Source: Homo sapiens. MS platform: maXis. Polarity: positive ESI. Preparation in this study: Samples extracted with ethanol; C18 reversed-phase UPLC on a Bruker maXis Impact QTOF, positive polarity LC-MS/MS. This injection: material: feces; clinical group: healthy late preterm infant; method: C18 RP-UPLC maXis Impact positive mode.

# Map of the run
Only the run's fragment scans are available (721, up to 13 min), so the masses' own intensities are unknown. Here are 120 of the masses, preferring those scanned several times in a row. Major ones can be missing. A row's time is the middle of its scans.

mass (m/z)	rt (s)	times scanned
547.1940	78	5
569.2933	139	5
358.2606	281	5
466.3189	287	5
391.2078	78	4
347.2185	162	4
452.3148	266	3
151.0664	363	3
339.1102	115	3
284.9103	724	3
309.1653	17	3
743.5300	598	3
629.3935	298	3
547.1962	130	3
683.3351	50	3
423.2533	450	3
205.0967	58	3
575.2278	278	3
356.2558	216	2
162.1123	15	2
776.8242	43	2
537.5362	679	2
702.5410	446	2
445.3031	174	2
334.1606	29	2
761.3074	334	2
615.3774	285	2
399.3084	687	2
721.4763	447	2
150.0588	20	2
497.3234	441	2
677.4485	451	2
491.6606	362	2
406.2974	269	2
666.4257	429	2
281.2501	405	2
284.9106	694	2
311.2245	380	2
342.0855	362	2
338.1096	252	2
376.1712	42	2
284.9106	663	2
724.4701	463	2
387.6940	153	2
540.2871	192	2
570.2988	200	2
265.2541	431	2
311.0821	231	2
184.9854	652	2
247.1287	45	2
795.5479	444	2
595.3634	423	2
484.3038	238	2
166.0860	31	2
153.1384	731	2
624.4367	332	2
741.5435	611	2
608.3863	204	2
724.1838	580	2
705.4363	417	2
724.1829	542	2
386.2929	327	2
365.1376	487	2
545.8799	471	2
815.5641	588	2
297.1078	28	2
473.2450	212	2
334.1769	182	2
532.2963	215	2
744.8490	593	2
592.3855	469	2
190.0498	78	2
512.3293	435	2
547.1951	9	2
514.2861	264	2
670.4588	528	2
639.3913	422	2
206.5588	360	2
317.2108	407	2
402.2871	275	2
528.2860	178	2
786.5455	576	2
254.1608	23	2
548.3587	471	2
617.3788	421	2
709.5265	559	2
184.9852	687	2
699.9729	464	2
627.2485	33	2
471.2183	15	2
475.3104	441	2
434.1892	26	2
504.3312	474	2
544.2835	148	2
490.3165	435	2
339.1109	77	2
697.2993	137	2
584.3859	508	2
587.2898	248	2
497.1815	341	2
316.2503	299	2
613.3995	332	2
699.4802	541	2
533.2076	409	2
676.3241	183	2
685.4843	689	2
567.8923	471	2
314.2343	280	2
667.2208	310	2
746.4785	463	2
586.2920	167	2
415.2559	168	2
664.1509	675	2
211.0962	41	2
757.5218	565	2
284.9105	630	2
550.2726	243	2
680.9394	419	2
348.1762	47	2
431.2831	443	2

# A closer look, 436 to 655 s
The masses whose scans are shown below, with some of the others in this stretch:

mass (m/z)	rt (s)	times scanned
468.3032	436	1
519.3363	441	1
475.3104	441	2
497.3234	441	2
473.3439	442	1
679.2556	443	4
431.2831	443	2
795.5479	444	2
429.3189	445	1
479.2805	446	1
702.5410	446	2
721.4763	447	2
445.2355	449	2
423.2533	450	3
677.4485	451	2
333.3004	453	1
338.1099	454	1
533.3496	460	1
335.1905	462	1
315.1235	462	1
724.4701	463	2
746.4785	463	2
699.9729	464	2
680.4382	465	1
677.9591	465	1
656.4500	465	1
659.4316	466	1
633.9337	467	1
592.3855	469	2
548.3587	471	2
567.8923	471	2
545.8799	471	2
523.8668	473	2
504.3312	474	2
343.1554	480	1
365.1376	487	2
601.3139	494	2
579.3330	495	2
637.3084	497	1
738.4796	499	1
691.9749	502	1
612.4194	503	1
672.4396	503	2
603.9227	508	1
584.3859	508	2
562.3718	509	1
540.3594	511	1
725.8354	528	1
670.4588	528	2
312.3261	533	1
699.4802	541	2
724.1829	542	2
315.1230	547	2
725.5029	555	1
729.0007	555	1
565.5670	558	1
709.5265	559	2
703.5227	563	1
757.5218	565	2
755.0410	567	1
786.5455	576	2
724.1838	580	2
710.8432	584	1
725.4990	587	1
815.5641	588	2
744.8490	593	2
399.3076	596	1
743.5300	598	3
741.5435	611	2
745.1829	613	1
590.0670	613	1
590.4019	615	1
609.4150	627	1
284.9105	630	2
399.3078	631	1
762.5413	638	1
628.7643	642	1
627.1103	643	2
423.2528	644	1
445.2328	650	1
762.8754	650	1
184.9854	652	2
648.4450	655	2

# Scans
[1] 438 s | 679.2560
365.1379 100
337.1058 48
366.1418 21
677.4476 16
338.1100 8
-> Ranked ion formulas (unconfirmed): C40H39O10+, score 0.17. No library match.

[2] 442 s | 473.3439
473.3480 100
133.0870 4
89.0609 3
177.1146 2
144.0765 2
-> Ion C24H50NaO7+, likely [M+Na]+ of C24H50O7; structure open. (p = 0.83). Class: Organooxygen compounds.
Possible structures for C24H50O7 [M+Na]+ (probability):
  Hexaethylene glycol monododecyl ether, CCCCCCCCCCCCOCCOCCOCCOCCOCCOCCO (0.46)
  none of these (0.54)

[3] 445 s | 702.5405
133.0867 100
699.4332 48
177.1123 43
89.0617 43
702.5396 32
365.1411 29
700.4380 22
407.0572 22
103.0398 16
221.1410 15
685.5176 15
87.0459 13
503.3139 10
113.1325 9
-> Tentatively CCCCCCCCCCCCCOCCOCCOCCOCCOCCOCCOCCOCCOCCOCCOCCO or a related isomer (C35H72O12, [M+NH4]+). (p = 0.50).
Possible structures for C35H72O12 [M+NH4]+ (probability):
  CCCCCCCCCCCCCOCCOCCOCCOCCOCCOCCOCCOCCOCCOCCOCCO (0.34)
  CC(C)CCCCCCCCCCOCCOCCOCCOCCOCCOCCOCCOCCOCCOCCOCCO (0.06)
  none of these (0.60)
Peak assignments:
  87.0459 C4H7O2+
  89.0617 C4H9O2+
  103.0398 C4H7O3+
  113.1325 C8H17+
  133.0867 C6H13O3+
  177.1123 C8H17O4+
  221.1410 C10H21O5+
  503.3139 C22H47O12+
  685.5176 C35H73O12+ (loss of NH3)
  702.5396 C35H76NO12+ precursor

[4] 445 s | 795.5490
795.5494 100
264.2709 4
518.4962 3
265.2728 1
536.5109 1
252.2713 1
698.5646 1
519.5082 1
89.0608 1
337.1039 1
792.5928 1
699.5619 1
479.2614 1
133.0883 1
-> Tentative composition C39H80NaO14+. This ion alone may not settle the call.

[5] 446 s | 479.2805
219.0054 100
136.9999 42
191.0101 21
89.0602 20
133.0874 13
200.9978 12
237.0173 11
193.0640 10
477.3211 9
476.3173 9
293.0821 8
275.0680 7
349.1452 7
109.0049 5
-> Small ions: 89.0602 C4H9O2+. Possible markers: 89.0602 (polyethylene glycol unit). Ranked ion formulas (unconfirmed): C23H44O8P+, score 0.35. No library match.

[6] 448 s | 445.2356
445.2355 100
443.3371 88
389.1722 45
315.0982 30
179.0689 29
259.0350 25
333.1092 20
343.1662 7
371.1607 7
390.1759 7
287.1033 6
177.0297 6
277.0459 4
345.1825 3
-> Tentative composition C20H39NaO7P+. (p = 0.90).
Peak assignments:
  177.0297 C4H11NaO4P+
  179.0689 C8H12NaO3+
  259.0350 C8H13NaO6P+
  277.0459 C8H15NaO7P+
  287.1033 C11H21NaO5P+
  315.0982 C12H21NaO6P+
  333.1092 C12H23NaO7P+
  371.1607 C16H29NaO6P+ (loss of C4H10O)
  389.1722 C16H31NaO7P+ (loss of C4H8)
  445.2355 C20H39NaO7P+ precursor

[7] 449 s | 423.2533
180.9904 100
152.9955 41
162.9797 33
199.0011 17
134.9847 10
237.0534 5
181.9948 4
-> Tentatively dibutyl 2-dibutoxyphosphorylbutanedioate, CCCCOC(=O)CC(C(=O)OCCCC)P(=O)(OCCCC)OCCCC (C20H39O7P, [M+H]+). A better scan would help confirm this. (p = 0.57).
Possible structures for C20H39O7P [M+H]+ (probability):
  dibutyl 2-dibutoxyphosphorylbutanedioate, CCCCOC(=O)CC(C(=O)OCCCC)P(=O)(OCCCC)OCCCC (0.57)
  none of these (0.43)
Peak assignments:
  134.9847 C3H4O4P+
  152.9955 C3H6O5P+
  162.9797 C4H4O5P+
  180.9904 C4H6O6P+
  237.0534 C8H14O6P+

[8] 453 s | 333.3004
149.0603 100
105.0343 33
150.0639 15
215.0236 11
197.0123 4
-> Tentative composition C19H41O4+. A better scan would help confirm this.

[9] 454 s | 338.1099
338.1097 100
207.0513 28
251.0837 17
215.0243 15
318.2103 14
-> Tentative composition C18H18NaO5+. What was isolated is the M+1 isotope of that ion.

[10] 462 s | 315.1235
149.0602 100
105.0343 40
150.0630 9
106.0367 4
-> Likely Diethylene glycol dibenzoate, O=C(OCCOCCOC(=O)c1ccccc1)c1ccccc1 or a close isomer (C18H18O5, [M+H]+). (p = 0.89).
Possible structures for C18H18O5 [M+H]+ (probability):
  Diethylene glycol dibenzoate, O=C(OCCOCCOC(=O)c1ccccc1)c1ccccc1 (0.42)
  none of these (0.58)
Peak assignments:
  105.0343 C7H5O+
  149.0602 C9H9O2+

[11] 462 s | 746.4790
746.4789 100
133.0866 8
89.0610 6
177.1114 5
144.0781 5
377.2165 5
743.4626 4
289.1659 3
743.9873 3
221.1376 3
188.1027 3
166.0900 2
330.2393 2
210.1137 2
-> Small ions: 89.0610 C4H9O2+. Possible markers: 89.0610 (polyethylene glycol unit). No confident formula. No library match.

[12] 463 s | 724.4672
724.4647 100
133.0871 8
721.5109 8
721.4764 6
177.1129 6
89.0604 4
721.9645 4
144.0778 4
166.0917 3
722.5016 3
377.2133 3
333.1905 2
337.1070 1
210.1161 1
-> Small ions: 89.0604 C4H9O2+. Possible markers: 89.0604 (polyethylene glycol unit). No confident formula. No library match.

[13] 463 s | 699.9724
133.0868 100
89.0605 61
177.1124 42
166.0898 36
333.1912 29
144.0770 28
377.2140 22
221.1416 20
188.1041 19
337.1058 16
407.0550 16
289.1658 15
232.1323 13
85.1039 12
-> Small ions: 89.0605 C4H9O2+. Possible markers: 89.0605 (polyethylene glycol unit). No confident formula. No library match.

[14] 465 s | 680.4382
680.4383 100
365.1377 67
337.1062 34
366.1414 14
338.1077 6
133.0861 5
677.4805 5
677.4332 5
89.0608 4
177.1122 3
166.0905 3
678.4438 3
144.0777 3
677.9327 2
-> Small ions: 89.0608 C4H9O2+. Ranked ion formulas (unconfirmed): C30H67NO13P+, score 0.15. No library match.

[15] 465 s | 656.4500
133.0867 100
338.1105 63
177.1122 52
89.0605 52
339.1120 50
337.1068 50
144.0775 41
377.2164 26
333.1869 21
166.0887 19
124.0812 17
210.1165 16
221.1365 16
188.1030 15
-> Small ions: 89.0605 C4H9O2+. Possible markers: 89.0605 (polyethylene glycol unit). No confident formula. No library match.

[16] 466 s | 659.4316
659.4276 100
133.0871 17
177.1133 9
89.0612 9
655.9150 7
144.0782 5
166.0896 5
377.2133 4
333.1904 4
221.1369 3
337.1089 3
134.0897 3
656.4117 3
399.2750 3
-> Small ions: 89.0612 C4H9O2+. Possible markers: 89.0612 (polyethylene glycol unit). No confident formula. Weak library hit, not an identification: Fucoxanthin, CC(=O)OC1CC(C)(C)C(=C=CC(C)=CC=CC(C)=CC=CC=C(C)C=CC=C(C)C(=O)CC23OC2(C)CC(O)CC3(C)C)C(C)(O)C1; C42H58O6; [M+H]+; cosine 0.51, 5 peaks.

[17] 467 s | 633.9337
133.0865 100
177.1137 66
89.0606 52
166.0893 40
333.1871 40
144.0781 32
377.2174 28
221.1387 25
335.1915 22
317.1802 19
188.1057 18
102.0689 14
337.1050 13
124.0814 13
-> Small ions: 89.0606 C4H9O2+. Possible markers: 89.0606 (polyethylene glycol unit). No confident formula. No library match.

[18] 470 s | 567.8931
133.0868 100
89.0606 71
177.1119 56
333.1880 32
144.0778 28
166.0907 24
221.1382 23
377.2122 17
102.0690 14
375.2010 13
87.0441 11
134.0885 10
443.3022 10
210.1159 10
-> Small ions: 89.0606 C4H9O2+, 87.0441 C4H7O2+. Possible markers: 89.0606 (polyethylene glycol unit). No confident formula. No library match.

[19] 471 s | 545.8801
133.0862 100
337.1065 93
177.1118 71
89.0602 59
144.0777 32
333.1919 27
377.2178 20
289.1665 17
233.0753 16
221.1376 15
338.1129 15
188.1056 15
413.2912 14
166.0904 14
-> Small ions: 89.0602 C4H9O2+. Possible markers: 89.0602 (polyethylene glycol unit). No confident formula. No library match.

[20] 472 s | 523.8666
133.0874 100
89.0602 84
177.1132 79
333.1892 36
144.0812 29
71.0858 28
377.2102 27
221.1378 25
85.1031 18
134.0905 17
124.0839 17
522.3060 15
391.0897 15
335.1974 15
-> Small ions: 89.0602 C4H9O2+, 85.1031 C6H13+, 71.0858 C5H11+. Possible markers: 89.0602 (polyethylene glycol unit). No confident formula. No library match.

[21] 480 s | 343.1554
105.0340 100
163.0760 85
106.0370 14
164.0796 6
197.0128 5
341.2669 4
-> Tentatively Di(propylene glycol) dibenzoate, CC(COCC(C)OC(=O)c1ccccc1)OC(=O)c1ccccc1 (C20H22O5, [M+H]+). (p = 0.60). Class: Benzene and substituted derivatives.
Possible structures for C20H22O5 [M+H]+ (probability):
  Di(propylene glycol) dibenzoate, CC(COCC(C)OC(=O)c1ccccc1)OC(=O)c1ccccc1 (0.60)
  2-(2-benzoyloxypropoxy)propyl benzoate, CC(COC(=O)c1ccccc1)OCC(C)OC(=O)c1ccccc1 (0.11)
  3-(3-benzoyloxypropoxy)propyl benzoate, O=C(OCCCOCCCOC(=O)c1ccccc1)c1ccccc1 (0.10)
  2-(1-benzoyloxypropan-2-yloxy)propyl benzoate, CC(COC(=O)c1ccccc1)OC(C)COC(=O)c1ccccc1 (0.09)
  none of these (0.10)
Peak assignments:
  105.0340 C7H5O+
  163.0760 C10H11O2+

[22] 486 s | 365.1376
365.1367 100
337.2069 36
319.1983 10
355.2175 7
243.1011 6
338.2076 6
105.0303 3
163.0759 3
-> The ion is C20H22NaO5+. A better scan would help confirm this.

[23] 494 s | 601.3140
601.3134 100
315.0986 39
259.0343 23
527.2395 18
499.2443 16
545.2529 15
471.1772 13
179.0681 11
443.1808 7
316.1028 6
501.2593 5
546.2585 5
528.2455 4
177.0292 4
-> Ion C28H51NaO10P+, likely [M+Na]+ of C28H51O10P; structure open. A better scan would help confirm this. (p = 0.79).
Peak assignments:
  177.0292 C4H11NaO4P+
  179.0681 C8H12NaO3+
  443.1808 C19H33NaO8P+
  471.1772 C20H33NaO9P+
  527.2395 C24H41NaO9P+ (loss of C4H10O)
  545.2529 C24H43NaO10P+ (loss of C4H8)
  601.3134 C28H51NaO10P+ precursor

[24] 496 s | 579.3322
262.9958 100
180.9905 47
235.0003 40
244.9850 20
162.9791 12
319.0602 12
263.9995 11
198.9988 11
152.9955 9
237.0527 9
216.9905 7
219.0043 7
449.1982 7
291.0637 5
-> Appears at about the same time as scan 23, and the two masses fit one molecule, C28H51O10P, as [M+Na]+ there and [M+H]+ here. So this ion is probably C28H52O10P+.
Possible structures for C28H51O10P [M+H]+ (probability):
  CCCCOC(=O)CC(C(=O)OCCCC)P(=O)(OCCCC)C(CC(=O)OCCCC)C(=O)OCCCC (in silico) (0.13)
  none of these (0.87)
Peak assignments:
  152.9955 C3H6O5P+
  162.9791 C4H4O5P+
  180.9905 C4H6O6P+
  198.9988 C4H8O7P+
  216.9905 C7H6O6P+
  219.0043 C7H8O6P+
  235.0003 C7H8O7P+
  237.0527 C8H14O6P+
  244.9850 C8H6O7P+
  449.1982 C20H34O9P+

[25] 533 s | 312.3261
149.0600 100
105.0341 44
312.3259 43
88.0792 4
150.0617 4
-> The ion is C20H42NO+. A better scan would help confirm this. Some main peaks are unassigned, so the spectrum may be mixed.

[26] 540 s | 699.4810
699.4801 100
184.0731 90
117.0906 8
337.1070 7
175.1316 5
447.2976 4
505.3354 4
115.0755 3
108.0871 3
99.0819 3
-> A weak lead: PC 30:4, C38H68NO8P, [M+H]+. What was isolated is the M+1 isotope of that ion. (p = 0.56)

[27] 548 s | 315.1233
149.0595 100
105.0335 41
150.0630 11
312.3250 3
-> Likely Diethylene glycol dibenzoate, O=C(OCCOCCOC(=O)c1ccccc1)c1ccccc1 or a close isomer (C18H18O5, [M+H]+). (p = 0.89).
Possible structures for C18H18O5 [M+H]+ (probability):
  Diethylene glycol dibenzoate, O=C(OCCOCCOC(=O)c1ccccc1)c1ccccc1 (0.42)
  none of these (0.58)
Peak assignments:
  105.0335 C7H5O+
  149.0595 C9H9O2+

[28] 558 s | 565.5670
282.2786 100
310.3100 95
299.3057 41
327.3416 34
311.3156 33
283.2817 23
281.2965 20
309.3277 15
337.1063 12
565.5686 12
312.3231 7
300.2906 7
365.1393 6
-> Likely N-[2-(hexadecanoylamino)ethyl]octadecanamide, CCCCCCCCCCCCCCCCCC(=O)NCCNC(=O)CCCCCCCCCCCCCCC or a close isomer (C36H72N2O2, [M+H]+). (p = 0.73). Class: Fatty Acyls.
Peak assignments:
  281.2965 C18H37N2+
  282.2786 C18H36NO+
  299.3057 C18H39N2O+
  300.2906 C18H38NO2+
  309.3277 C20H41N2+
  310.3100 C20H40NO+
  327.3416 C20H43N2O+
  565.5686 C36H73N2O2+ precursor

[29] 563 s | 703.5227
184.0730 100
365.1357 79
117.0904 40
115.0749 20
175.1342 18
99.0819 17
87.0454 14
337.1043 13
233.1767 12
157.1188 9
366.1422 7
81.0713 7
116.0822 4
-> Small ions: 87.0454 C4H7O2+, 81.0713 C6H9+. No confident formula. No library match.

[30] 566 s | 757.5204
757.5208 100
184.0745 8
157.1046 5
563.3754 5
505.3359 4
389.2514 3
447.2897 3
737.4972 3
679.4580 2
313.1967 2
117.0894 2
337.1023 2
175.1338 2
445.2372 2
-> Tentative composition C42H75N2NaO6P+. This ion alone may not settle the call. (p = 0.78).
Peak assignments:
  175.1338 C9H19O3+
  757.5208 C42H75N2NaO6P+ precursor

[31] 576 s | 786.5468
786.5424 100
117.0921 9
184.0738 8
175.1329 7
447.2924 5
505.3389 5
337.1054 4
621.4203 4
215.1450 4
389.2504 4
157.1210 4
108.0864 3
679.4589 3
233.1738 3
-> Tentative composition C44H78NNaO7P+. This ion alone may not settle the call. (p = 0.80).
Peak assignments:
  117.0921 C6H13O2+
  175.1329 C9H19O3+
  215.1450 C15H19O+
  233.1738 C12H25O4+
  786.5424 C44H78NNaO7P+ precursor

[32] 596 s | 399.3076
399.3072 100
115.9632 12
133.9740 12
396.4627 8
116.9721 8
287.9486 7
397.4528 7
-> Tentative composition C28H40Na+. This ion alone may not settle the call.

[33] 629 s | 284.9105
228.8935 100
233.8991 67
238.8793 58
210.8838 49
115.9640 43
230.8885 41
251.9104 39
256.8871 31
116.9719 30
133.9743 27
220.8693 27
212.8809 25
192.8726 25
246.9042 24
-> Reads as inorganic or metal-containing ion. (p = 0.80)

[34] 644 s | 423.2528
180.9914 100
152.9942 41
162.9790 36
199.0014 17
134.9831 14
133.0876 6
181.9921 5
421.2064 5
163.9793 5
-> Tentatively dibutyl 2-dibutoxyphosphorylbutanedioate, CCCCOC(=O)CC(C(=O)OCCCC)P(=O)(OCCCC)OCCCC (C20H39O7P, [M+H]+). A better scan would help confirm this. (p = 0.58).
Possible structures for C20H39O7P [M+H]+ (probability):
  dibutyl 2-dibutoxyphosphorylbutanedioate, CCCCOC(=O)CC(C(=O)OCCCC)P(=O)(OCCCC)OCCCC (0.58)
  none of these (0.42)
Peak assignments:
  133.0876 C6H13O3+
  134.9831 C3H4O4P+
  152.9942 C3H6O5P+
  162.9790 C4H4O5P+
  180.9914 C4H6O6P+

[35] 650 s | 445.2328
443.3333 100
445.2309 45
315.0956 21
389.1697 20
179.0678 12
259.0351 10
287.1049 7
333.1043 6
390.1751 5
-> Tentative composition C20H39NaO7P+.

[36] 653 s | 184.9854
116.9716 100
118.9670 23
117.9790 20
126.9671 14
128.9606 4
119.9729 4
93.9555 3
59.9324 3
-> Reads as inorganic or metal-containing ion. (p = 0.80)

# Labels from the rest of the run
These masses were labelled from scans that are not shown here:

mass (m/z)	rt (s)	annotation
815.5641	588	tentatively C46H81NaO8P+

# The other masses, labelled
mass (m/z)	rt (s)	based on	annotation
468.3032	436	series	probably a PEG-type polymer or detergent, one of a series 44.026 Da apart in neutral mass
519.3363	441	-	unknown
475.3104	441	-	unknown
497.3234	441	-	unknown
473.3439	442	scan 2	probably C24H50O7 [M+Na]+
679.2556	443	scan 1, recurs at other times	unknown (perhaps background, or a peak's tail)
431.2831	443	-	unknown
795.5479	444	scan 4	tentatively C39H80NaO14+
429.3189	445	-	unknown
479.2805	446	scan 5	unknown
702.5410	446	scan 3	tentatively CCCCCCCCCCCCCOCCOCCOCCOCCOCCOCCOCCOCCOCCOCCOCCO or an isomer, C35H72O12 [M+NH4]+, usually a lab contaminant
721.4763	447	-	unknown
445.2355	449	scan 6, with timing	probably [M+Na]+ of the molecule that gives 423.2533 (tentatively dibutyl 2-dibutoxyphosphorylbutanedioate), usually a lab contaminant
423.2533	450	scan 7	tentatively dibutyl 2-dibutoxyphosphorylbutanedioate, C20H39O7P [M+H]+, usually a lab contaminant
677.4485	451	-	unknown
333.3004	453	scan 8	tentatively C19H41O4+
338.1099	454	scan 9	perhaps an isotope peak of C18H18NaO5+
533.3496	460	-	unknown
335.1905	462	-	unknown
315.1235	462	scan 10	likely Diethylene glycol dibenzoate or an isomer, C18H18O5 [M+H]+, usually a lab contaminant
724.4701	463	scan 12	unknown
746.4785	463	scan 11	unknown
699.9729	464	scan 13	unknown
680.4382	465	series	probably a PEG-type polymer or detergent, one of a series 44.026 Da apart in neutral mass
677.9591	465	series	probably a PEG-type polymer or detergent, one of a series 44.026 Da apart in neutral mass
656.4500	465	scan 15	unknown
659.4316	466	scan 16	unknown
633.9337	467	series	probably a PEG-type polymer or detergent, one of a series 44.026 Da apart in neutral mass
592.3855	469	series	probably a PEG-type polymer or detergent, one of a series 44.026 Da apart in neutral mass
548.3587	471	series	probably a PEG-type polymer or detergent, one of a series 44.026 Da apart in neutral mass
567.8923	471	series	probably a PEG-type polymer or detergent, one of a series 44.026 Da apart in neutral mass
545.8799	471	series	probably a PEG-type polymer or detergent, one of a series 44.026 Da apart in neutral mass
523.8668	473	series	probably a PEG-type polymer or detergent, one of a series 44.026 Da apart in neutral mass
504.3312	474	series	probably a PEG-type polymer or detergent, one of a series 44.026 Da apart in neutral mass
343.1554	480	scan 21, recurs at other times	tentatively Di(propylene glycol) dibenzoate, C20H22O5 [M+H]+, usually a lab contaminant (perhaps background, or a peak's tail)
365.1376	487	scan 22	probably C20H22NaO5+
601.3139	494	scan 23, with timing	probably [M+Na]+ of the molecule that gives 579.3330 (C28H51O10P)
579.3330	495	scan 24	probably C28H51O10P [M+H]+
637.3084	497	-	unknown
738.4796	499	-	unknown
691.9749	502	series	probably a PEG-type polymer or detergent, one of a series 44.026 Da apart in neutral mass
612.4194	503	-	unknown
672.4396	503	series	probably a PEG-type polymer or detergent, one of a series 44.026 Da apart in neutral mass
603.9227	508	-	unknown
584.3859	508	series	probably a PEG-type polymer or detergent, one of a series 44.026 Da apart in neutral mass
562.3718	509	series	probably a PEG-type polymer or detergent, one of a series 44.026 Da apart in neutral mass
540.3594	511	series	probably a PEG-type polymer or detergent, one of a series 44.026 Da apart in neutral mass
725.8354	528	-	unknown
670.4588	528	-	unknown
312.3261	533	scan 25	probably C20H42NO+ (the spectrum may be mixed)
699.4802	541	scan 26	perhaps an isotope peak of C38H69NO8P+
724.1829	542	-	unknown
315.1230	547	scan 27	likely Diethylene glycol dibenzoate or an isomer, C18H18O5 [M+H]+, usually a lab contaminant
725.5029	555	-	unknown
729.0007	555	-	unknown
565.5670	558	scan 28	likely N-[2-(hexadecanoylamino)ethyl]octadecanamide or an isomer, C36H72N2O2 [M+H]+, usually a lab contaminant
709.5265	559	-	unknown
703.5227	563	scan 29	unknown
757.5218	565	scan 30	tentatively C42H75N2NaO6P+
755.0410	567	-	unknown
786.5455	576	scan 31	tentatively C44H78NNaO7P+
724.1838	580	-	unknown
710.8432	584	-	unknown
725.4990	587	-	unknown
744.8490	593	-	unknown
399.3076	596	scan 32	tentatively C28H40Na+
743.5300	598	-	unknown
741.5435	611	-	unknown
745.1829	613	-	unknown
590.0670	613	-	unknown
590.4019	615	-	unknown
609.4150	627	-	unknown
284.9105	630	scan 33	probably an inorganic or metal-containing ion
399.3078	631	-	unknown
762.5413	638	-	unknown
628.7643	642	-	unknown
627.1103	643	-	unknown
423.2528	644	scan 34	tentatively dibutyl 2-dibutoxyphosphorylbutanedioate, C20H39O7P [M+H]+, usually a lab contaminant
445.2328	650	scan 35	tentatively C20H39NaO7P+
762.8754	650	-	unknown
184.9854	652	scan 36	probably an inorganic or metal-containing ion
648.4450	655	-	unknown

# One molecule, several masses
- At 450 s, 2 masses probably come from one molecule, tentatively dibutyl 2-dibutoxyphosphorylbutanedioate (C20H39O7P), usually a lab contaminant: 423.2533 [M+H]+ and 445.2355 [M+Na]+.
- At 495 s, 2 masses probably come from one molecule, C28H51O10P: 579.3330 [M+H]+ and 601.3139 [M+Na]+.